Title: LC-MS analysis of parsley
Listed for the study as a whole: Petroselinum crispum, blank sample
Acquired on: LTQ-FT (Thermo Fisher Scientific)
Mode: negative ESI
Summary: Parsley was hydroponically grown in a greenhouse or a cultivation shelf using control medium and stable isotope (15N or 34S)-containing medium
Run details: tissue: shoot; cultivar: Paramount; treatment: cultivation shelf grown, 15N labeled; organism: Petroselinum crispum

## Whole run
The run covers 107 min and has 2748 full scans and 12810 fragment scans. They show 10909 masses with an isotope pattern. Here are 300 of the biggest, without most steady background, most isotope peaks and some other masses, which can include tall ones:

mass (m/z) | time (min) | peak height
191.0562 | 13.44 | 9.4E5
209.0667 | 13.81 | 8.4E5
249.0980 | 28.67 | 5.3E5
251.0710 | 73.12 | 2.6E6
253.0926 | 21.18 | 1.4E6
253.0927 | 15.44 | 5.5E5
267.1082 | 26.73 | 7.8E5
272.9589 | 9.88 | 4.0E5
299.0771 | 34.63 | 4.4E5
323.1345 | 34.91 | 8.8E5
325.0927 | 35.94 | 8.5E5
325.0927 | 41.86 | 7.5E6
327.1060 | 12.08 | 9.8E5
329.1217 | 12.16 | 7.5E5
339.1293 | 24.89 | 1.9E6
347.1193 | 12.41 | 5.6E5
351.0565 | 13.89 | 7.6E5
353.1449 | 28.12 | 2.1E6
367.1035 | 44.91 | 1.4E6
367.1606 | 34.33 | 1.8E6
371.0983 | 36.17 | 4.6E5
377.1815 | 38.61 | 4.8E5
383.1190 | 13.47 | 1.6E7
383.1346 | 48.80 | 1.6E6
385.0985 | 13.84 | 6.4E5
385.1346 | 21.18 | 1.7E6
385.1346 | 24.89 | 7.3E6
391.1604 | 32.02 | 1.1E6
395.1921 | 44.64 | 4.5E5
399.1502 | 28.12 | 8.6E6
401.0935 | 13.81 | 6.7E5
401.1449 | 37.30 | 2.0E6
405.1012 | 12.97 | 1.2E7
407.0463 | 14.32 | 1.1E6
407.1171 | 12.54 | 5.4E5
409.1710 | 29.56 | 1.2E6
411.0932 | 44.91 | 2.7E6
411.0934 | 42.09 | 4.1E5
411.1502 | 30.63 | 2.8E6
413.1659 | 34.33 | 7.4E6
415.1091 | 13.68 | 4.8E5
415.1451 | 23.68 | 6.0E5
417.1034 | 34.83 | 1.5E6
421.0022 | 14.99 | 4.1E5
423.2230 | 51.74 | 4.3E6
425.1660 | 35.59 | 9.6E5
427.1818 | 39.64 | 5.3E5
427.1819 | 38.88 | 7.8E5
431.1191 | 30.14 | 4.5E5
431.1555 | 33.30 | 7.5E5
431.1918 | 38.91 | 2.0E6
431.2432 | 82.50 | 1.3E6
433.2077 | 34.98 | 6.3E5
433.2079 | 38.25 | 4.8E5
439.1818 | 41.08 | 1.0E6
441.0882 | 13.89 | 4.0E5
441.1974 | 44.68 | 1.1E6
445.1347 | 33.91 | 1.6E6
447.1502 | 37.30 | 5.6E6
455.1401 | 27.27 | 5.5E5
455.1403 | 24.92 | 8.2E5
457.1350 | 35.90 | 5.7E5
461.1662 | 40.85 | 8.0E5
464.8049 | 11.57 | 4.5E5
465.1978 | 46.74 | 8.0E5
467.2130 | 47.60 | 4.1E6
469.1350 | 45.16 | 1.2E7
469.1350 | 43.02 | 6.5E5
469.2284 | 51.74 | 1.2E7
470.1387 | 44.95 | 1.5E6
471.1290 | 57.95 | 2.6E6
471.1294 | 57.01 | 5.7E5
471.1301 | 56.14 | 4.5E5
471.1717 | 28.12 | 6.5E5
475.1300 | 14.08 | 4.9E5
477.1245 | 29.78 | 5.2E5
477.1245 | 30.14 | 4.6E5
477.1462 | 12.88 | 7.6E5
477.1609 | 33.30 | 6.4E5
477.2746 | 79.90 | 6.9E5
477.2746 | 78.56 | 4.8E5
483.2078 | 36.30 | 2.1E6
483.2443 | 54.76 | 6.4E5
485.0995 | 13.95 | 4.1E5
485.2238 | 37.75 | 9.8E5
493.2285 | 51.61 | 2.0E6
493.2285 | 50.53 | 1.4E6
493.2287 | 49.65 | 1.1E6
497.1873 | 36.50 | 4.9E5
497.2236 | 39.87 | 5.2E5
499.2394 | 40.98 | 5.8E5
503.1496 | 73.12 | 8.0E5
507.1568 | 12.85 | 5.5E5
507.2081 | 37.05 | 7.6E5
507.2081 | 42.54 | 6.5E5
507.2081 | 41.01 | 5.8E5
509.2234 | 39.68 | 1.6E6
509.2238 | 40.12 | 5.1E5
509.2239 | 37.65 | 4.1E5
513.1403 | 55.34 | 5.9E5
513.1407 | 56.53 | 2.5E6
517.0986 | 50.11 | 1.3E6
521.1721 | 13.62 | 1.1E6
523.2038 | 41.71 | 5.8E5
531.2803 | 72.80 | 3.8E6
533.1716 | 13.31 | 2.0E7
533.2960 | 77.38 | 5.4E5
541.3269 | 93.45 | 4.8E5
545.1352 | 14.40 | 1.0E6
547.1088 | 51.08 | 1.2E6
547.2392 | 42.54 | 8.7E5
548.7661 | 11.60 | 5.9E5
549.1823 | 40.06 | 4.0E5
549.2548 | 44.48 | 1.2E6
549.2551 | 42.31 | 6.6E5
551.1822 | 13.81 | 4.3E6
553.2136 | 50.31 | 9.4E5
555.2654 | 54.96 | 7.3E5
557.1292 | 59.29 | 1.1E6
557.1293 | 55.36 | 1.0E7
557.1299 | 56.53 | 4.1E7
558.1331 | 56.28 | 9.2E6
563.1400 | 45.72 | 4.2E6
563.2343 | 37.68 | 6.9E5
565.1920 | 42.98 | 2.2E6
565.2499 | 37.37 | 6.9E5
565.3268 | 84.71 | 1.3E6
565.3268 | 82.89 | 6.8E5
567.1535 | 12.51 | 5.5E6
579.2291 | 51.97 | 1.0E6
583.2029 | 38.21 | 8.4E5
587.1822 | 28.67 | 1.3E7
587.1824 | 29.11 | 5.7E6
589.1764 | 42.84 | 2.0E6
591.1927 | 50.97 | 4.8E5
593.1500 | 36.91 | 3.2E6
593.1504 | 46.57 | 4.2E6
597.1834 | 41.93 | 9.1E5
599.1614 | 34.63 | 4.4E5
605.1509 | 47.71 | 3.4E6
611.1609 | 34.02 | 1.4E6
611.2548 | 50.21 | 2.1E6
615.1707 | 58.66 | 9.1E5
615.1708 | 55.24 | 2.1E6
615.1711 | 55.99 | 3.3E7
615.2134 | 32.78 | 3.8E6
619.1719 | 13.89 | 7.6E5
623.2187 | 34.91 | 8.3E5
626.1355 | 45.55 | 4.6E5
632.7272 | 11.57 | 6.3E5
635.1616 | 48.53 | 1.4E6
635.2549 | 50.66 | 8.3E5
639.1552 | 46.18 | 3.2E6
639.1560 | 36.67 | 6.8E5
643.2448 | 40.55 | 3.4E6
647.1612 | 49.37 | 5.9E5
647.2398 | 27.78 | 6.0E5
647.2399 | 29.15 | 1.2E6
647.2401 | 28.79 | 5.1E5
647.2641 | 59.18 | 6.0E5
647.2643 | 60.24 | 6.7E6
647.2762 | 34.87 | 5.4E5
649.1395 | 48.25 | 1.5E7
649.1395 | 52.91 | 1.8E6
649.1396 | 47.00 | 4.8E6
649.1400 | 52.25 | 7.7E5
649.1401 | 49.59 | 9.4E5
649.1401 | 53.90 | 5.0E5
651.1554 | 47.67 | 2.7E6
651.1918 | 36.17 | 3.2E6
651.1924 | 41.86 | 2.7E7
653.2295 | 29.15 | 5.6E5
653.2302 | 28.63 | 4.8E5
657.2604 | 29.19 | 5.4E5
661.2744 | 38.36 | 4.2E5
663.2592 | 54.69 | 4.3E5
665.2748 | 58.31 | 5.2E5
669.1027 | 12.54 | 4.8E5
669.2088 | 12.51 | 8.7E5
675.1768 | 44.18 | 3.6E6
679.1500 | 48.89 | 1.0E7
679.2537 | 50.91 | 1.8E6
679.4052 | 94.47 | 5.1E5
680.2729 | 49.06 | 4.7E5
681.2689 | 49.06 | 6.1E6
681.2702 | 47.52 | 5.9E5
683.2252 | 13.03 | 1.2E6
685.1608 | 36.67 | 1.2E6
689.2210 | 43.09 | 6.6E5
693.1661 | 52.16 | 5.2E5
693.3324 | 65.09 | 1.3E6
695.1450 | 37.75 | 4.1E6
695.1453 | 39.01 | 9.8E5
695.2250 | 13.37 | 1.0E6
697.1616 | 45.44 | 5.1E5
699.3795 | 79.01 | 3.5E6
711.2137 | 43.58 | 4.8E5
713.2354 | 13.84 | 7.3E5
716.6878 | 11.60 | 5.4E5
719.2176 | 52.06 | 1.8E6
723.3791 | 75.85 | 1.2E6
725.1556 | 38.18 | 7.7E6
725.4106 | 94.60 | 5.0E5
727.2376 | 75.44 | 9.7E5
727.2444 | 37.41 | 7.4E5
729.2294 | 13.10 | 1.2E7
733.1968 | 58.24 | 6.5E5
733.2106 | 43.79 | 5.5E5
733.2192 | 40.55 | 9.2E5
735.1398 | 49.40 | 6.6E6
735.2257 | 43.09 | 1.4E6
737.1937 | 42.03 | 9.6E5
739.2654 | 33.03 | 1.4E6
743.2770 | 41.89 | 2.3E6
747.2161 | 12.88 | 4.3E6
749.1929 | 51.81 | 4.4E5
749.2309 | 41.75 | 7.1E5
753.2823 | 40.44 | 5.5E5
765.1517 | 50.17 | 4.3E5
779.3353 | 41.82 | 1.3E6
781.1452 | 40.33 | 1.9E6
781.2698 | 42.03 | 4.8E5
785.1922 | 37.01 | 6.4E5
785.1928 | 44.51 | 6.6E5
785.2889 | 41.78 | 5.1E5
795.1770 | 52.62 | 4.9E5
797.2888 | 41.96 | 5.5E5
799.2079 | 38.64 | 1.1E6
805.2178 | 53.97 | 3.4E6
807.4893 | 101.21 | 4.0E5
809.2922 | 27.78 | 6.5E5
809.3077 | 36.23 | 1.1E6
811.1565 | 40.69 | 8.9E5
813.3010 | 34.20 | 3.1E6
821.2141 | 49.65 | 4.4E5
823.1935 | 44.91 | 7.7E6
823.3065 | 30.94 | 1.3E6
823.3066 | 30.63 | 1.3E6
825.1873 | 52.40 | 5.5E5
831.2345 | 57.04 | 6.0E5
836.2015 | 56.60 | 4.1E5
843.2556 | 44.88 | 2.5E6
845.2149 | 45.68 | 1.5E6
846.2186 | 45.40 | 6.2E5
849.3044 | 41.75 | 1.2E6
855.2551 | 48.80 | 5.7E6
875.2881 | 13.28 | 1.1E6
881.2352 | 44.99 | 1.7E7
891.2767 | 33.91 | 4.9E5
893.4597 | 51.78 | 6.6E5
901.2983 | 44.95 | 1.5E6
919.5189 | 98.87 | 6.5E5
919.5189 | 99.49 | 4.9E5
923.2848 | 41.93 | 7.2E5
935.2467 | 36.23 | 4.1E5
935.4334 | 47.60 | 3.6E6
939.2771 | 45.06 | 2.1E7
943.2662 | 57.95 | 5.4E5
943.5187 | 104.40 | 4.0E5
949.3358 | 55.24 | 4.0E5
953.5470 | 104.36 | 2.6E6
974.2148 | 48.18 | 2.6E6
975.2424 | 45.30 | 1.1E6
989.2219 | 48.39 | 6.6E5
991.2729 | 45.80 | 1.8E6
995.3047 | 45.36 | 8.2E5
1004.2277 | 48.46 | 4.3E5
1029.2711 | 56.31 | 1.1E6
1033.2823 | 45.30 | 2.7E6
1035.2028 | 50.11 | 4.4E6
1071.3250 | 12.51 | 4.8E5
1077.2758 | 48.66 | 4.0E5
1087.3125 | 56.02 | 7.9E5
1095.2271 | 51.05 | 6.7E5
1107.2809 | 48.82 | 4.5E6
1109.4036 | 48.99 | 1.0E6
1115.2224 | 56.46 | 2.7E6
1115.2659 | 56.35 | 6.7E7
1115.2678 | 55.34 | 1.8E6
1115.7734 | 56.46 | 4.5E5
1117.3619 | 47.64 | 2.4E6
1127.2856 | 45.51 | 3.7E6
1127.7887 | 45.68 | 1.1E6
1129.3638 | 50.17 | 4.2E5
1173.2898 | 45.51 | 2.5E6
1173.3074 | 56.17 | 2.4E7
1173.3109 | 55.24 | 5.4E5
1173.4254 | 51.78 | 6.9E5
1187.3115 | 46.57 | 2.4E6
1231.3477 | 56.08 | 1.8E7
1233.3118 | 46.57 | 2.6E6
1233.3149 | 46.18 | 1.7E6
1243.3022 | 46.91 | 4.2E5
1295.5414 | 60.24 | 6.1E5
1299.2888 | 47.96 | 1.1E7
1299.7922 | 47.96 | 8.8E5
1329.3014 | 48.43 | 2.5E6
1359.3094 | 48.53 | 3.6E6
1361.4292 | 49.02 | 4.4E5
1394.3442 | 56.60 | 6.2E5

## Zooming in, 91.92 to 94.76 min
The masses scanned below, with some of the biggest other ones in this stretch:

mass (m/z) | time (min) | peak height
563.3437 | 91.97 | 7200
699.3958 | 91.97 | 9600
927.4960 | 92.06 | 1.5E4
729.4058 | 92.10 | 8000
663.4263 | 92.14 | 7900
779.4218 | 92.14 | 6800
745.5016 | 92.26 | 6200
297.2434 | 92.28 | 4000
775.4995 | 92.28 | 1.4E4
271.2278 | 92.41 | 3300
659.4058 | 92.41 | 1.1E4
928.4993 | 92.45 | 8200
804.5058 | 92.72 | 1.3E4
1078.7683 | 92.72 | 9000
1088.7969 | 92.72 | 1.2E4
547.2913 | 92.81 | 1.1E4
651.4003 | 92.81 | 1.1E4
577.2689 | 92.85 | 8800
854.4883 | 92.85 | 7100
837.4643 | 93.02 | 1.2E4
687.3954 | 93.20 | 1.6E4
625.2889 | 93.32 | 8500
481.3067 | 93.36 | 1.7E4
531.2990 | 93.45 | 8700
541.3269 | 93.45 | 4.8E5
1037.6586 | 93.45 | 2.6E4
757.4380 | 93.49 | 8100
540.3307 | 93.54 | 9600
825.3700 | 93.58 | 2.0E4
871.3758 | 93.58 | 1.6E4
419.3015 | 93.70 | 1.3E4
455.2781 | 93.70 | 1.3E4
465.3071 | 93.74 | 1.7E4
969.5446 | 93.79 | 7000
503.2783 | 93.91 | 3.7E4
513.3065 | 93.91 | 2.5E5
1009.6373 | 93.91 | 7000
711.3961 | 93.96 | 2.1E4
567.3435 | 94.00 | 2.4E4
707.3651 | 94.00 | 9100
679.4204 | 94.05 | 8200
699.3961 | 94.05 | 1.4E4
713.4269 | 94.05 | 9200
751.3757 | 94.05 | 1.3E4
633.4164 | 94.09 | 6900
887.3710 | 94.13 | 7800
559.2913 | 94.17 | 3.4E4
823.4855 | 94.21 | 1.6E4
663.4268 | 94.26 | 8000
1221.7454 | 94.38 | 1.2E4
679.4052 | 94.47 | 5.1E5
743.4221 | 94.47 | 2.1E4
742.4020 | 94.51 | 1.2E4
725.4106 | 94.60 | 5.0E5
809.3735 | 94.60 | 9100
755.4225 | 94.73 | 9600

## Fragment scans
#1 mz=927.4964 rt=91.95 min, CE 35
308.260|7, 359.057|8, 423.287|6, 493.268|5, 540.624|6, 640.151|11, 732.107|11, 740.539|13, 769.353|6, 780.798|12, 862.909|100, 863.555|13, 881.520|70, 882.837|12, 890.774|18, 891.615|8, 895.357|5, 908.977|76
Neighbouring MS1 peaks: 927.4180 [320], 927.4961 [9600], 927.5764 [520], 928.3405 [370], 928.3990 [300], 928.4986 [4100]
Best ion formula, uncertain: C47H75O18-. A better scan would help confirm this. Some main peaks are unassigned, so the spectrum may be mixed.

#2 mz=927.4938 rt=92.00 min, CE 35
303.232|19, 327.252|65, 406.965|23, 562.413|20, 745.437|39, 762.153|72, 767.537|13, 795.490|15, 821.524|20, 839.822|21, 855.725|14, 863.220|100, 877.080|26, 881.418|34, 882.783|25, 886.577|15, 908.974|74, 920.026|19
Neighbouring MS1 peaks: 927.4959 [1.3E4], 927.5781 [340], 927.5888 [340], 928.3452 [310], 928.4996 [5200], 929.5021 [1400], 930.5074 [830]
Best ion formula, uncertain: C47H75O18-. A better scan would help confirm this. Some main peaks are unassigned, so the spectrum may be mixed.

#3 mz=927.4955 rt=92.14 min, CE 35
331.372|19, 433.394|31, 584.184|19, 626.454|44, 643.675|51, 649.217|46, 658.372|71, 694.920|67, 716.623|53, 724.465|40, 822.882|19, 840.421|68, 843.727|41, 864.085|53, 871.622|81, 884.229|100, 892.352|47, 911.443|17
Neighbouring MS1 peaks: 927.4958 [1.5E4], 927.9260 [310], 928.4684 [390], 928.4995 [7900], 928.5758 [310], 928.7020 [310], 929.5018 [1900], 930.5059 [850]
Best ion formula, uncertain: C47H75O18-. A better scan would help confirm this. Some main peaks are unassigned, so the spectrum may be mixed.

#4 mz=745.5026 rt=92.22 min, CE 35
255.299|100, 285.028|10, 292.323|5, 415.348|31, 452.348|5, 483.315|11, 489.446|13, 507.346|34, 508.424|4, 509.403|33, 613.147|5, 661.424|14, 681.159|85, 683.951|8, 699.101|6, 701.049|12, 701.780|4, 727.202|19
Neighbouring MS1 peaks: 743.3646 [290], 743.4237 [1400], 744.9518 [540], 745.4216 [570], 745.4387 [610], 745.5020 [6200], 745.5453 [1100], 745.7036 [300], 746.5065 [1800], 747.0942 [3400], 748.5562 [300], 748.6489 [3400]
Best ion formula, uncertain: C40H74O10P-. Some main peaks are unassigned, so the spectrum may be mixed.

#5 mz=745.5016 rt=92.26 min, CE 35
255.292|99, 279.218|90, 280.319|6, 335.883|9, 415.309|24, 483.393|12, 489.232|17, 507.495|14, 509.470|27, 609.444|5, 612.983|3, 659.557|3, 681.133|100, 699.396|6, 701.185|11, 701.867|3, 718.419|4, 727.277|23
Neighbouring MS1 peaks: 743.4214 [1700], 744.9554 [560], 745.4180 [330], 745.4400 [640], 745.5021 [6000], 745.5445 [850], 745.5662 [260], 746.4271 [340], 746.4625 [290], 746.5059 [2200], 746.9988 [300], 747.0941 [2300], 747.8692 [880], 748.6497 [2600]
Ion formula C40H74O10P-; adduct and structure open. A better scan would help confirm this. Some main peaks are unassigned, so the spectrum may be mixed.

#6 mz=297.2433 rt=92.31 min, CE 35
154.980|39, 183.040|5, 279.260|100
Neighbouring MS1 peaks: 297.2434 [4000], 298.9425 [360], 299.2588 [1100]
Best ion formula, uncertain: C18H33O3-. Some main peaks are unassigned, so the spectrum may be mixed.

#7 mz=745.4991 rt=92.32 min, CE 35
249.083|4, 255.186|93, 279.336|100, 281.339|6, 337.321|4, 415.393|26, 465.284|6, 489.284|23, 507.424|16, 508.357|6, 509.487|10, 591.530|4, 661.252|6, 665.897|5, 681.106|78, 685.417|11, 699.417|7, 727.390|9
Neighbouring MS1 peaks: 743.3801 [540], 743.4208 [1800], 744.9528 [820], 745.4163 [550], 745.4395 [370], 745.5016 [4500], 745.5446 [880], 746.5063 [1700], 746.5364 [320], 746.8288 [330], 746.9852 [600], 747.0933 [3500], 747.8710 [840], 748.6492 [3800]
Ion formula C40H74O10P-; adduct and structure open. A better scan would help confirm this. Some main peaks are unassigned, so the spectrum may be mixed.

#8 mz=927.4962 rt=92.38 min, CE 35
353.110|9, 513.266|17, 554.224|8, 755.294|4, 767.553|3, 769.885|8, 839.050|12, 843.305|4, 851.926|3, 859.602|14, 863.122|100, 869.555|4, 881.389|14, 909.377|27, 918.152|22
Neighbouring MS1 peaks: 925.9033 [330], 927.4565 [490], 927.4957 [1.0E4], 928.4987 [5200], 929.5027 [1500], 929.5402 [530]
Best ion formula, uncertain: C47H75O18-. A better scan would help confirm this. Some main peaks are unassigned, so the spectrum may be mixed.

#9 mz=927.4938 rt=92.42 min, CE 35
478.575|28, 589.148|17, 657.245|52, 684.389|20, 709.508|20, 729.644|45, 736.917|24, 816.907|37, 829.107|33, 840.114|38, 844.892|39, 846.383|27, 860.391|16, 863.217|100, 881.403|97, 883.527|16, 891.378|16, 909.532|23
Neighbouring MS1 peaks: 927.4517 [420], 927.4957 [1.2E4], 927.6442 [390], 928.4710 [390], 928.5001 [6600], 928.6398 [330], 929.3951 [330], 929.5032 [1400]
Best ion formula, uncertain: C47H75O18-. A better scan would help confirm this. Some main peaks are unassigned, so the spectrum may be mixed.

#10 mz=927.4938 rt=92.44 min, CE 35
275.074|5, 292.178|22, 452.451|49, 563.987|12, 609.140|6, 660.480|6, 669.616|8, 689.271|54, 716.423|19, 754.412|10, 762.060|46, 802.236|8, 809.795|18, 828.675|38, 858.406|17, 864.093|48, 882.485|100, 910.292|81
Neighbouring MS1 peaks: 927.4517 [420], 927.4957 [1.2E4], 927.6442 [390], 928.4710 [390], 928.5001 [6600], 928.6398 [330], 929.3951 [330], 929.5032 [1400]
Best ion formula, uncertain: C47H75O18-. A better scan would help confirm this. Some main peaks are unassigned, so the spectrum may be mixed.

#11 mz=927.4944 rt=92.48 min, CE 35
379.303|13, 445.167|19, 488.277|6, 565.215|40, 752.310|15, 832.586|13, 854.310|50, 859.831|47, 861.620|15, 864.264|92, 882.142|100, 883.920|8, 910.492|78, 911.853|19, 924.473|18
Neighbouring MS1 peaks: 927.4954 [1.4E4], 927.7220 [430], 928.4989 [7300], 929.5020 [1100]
Best ion formula, uncertain: C47H75O18-. Some main peaks are unassigned, so the spectrum may be mixed.

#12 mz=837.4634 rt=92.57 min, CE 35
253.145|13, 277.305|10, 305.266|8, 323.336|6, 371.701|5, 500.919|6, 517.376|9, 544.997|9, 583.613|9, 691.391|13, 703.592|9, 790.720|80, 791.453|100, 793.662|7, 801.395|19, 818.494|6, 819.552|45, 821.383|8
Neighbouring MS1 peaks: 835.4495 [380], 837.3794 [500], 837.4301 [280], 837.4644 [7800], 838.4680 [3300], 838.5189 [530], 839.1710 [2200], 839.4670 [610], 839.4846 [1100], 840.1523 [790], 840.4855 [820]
Best ion formula, uncertain: C44H69O15-. Some main peaks are unassigned, so the spectrum may be mixed.

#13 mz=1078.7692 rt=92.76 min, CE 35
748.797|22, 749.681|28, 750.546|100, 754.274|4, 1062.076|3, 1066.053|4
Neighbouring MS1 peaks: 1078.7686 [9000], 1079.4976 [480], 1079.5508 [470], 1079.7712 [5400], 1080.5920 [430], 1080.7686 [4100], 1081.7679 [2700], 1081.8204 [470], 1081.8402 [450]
Tentatively the lipid PS 53:5 (C59H106NO10P, [M+CH3COO]-).
Peaks: m/z 750.546 C43H77NO7P-

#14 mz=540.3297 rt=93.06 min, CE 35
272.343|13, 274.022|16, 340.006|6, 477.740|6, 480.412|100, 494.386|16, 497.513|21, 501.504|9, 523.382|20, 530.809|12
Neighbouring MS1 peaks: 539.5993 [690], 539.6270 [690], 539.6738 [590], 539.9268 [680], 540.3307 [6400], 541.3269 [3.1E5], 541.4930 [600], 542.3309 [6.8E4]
Best ion formula, uncertain: C25H51NO9P-. A better scan would help confirm this. Some main peaks are unassigned, so the spectrum may be mixed. The spectrum may be mixed.

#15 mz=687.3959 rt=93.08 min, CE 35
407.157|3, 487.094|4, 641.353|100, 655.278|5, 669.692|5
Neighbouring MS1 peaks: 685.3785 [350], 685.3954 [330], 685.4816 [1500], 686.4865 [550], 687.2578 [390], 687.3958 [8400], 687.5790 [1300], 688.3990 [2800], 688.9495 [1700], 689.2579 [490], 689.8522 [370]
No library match. Ranked ion formulas (unconfirmed): C35H59O13- 0.25. Mass differences fit C2H6O to 641.353.

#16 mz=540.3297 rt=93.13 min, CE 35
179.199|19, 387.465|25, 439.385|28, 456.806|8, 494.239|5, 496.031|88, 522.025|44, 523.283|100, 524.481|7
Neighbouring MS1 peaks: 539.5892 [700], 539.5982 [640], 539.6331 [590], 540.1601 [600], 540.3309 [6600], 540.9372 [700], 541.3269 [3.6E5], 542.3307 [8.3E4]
Best ion formula, uncertain: C25H51NO9P-. A better scan would help confirm this. Some main peaks are unassigned, so the spectrum may be mixed. The spectrum may be mixed.

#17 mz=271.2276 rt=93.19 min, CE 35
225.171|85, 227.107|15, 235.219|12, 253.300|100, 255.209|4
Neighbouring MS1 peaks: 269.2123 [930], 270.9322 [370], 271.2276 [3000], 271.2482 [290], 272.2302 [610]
Best ion formula, uncertain: C16H31O3-. Some main peaks are unassigned, so the spectrum may be mixed.

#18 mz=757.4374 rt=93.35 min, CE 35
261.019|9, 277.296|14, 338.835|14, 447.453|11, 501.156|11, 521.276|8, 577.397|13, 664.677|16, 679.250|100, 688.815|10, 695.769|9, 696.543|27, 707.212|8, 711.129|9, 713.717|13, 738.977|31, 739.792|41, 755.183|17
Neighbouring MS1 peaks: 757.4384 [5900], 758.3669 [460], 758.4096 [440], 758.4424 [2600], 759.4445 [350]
Best ion formula, uncertain: C39H65O14-. Some main peaks are unassigned, so the spectrum may be mixed.

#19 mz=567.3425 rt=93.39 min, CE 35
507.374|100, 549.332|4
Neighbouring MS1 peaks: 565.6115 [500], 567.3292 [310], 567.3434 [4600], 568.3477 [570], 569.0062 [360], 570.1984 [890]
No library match. Ranked ion formulas (unconfirmed): C25H51N4O8S- 0.18.

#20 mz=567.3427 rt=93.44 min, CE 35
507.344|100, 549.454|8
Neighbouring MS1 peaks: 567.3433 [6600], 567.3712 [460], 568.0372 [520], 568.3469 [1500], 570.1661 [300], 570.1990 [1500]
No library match. Ranked ion formulas (unconfirmed): C31H52O7P- 0.17; C33H47N2O6- 0.12.

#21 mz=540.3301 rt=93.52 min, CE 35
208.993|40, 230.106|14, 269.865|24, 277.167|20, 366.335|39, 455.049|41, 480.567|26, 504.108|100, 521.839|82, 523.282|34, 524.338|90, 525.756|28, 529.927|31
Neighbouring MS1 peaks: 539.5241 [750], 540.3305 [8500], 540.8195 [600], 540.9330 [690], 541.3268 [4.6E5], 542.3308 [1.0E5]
Best ion formula, uncertain: C25H51NO9P-. Some main peaks are unassigned, so the spectrum may be mixed.

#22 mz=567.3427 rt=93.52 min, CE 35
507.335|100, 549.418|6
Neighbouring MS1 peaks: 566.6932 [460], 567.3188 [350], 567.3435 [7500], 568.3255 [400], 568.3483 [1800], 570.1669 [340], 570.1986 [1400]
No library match. Ranked ion formulas (unconfirmed): C33H47N2O6- 0.13.

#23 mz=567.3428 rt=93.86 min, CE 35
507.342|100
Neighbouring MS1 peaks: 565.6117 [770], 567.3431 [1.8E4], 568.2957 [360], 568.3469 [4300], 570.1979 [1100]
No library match. Ranked ion formulas (unconfirmed): C33H47N2O6- 0.15.

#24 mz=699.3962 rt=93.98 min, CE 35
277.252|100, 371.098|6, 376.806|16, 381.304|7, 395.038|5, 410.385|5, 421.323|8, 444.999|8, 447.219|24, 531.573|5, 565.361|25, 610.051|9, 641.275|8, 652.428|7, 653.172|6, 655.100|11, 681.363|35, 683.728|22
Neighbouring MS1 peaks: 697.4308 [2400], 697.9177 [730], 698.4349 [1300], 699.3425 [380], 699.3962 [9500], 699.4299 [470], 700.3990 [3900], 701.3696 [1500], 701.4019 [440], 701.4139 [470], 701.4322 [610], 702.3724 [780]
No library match. Formula: undetermined.

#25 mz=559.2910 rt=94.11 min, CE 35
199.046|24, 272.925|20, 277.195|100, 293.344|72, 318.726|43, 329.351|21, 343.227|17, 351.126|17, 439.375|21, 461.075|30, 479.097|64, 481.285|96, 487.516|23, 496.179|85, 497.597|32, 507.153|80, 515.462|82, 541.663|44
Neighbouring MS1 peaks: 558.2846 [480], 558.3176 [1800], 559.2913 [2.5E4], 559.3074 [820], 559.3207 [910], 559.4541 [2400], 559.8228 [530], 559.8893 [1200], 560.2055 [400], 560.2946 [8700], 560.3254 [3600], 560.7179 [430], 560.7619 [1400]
Best ion formula, uncertain: C31H43O9-. Some main peaks are unassigned, so the spectrum may be mixed.

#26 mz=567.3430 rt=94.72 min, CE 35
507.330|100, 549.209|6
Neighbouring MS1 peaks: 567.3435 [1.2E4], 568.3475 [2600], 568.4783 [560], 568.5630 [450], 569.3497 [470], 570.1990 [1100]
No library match. Ranked ion formulas (unconfirmed): C26H52N2O9P- 0.09.

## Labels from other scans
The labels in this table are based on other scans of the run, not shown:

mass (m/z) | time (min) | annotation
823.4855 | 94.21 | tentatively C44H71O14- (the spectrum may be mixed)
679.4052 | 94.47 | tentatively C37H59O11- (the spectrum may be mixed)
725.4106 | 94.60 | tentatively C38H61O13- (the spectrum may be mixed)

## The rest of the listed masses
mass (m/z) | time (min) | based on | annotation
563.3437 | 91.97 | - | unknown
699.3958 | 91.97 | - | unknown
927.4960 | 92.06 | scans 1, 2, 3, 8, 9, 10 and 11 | tentatively C47H75O18- (the spectrum may be mixed)
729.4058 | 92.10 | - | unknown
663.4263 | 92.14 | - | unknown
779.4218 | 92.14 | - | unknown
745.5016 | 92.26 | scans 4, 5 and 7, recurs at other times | tentatively C40H74O10P- (the spectrum may be mixed) (perhaps background, or a peak's tail)
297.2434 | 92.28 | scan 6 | tentatively C18H33O3- (the spectrum may be mixed)
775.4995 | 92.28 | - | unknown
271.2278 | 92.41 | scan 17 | tentatively C16H31O3- (the spectrum may be mixed)
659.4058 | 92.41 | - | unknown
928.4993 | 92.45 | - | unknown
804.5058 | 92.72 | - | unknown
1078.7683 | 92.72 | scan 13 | tentatively PS 53:5, C59H106NO10P [M+CH3COO]-
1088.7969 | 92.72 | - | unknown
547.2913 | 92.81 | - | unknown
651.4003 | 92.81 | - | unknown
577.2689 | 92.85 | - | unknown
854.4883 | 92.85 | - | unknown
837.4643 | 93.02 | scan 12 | tentatively C44H69O15- (the spectrum may be mixed)
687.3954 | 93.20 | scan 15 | unknown
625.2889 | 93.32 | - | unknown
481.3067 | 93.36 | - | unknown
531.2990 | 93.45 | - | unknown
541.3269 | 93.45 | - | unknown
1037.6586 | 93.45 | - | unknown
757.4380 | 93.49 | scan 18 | tentatively C39H65O14- (the spectrum may be mixed)
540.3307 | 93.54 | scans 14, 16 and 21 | tentatively C25H51NO9P- (the spectrum may be mixed)
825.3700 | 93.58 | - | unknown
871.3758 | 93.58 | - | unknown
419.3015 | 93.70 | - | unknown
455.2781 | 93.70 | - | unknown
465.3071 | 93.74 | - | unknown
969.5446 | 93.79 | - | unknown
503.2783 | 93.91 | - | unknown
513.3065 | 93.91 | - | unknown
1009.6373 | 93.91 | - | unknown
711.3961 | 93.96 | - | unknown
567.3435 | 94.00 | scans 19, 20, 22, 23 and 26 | unknown
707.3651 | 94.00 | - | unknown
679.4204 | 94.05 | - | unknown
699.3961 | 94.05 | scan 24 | unknown
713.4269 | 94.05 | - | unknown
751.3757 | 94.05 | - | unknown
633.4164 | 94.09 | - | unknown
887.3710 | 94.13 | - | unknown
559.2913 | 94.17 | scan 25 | tentatively C31H43O9- (the spectrum may be mixed)
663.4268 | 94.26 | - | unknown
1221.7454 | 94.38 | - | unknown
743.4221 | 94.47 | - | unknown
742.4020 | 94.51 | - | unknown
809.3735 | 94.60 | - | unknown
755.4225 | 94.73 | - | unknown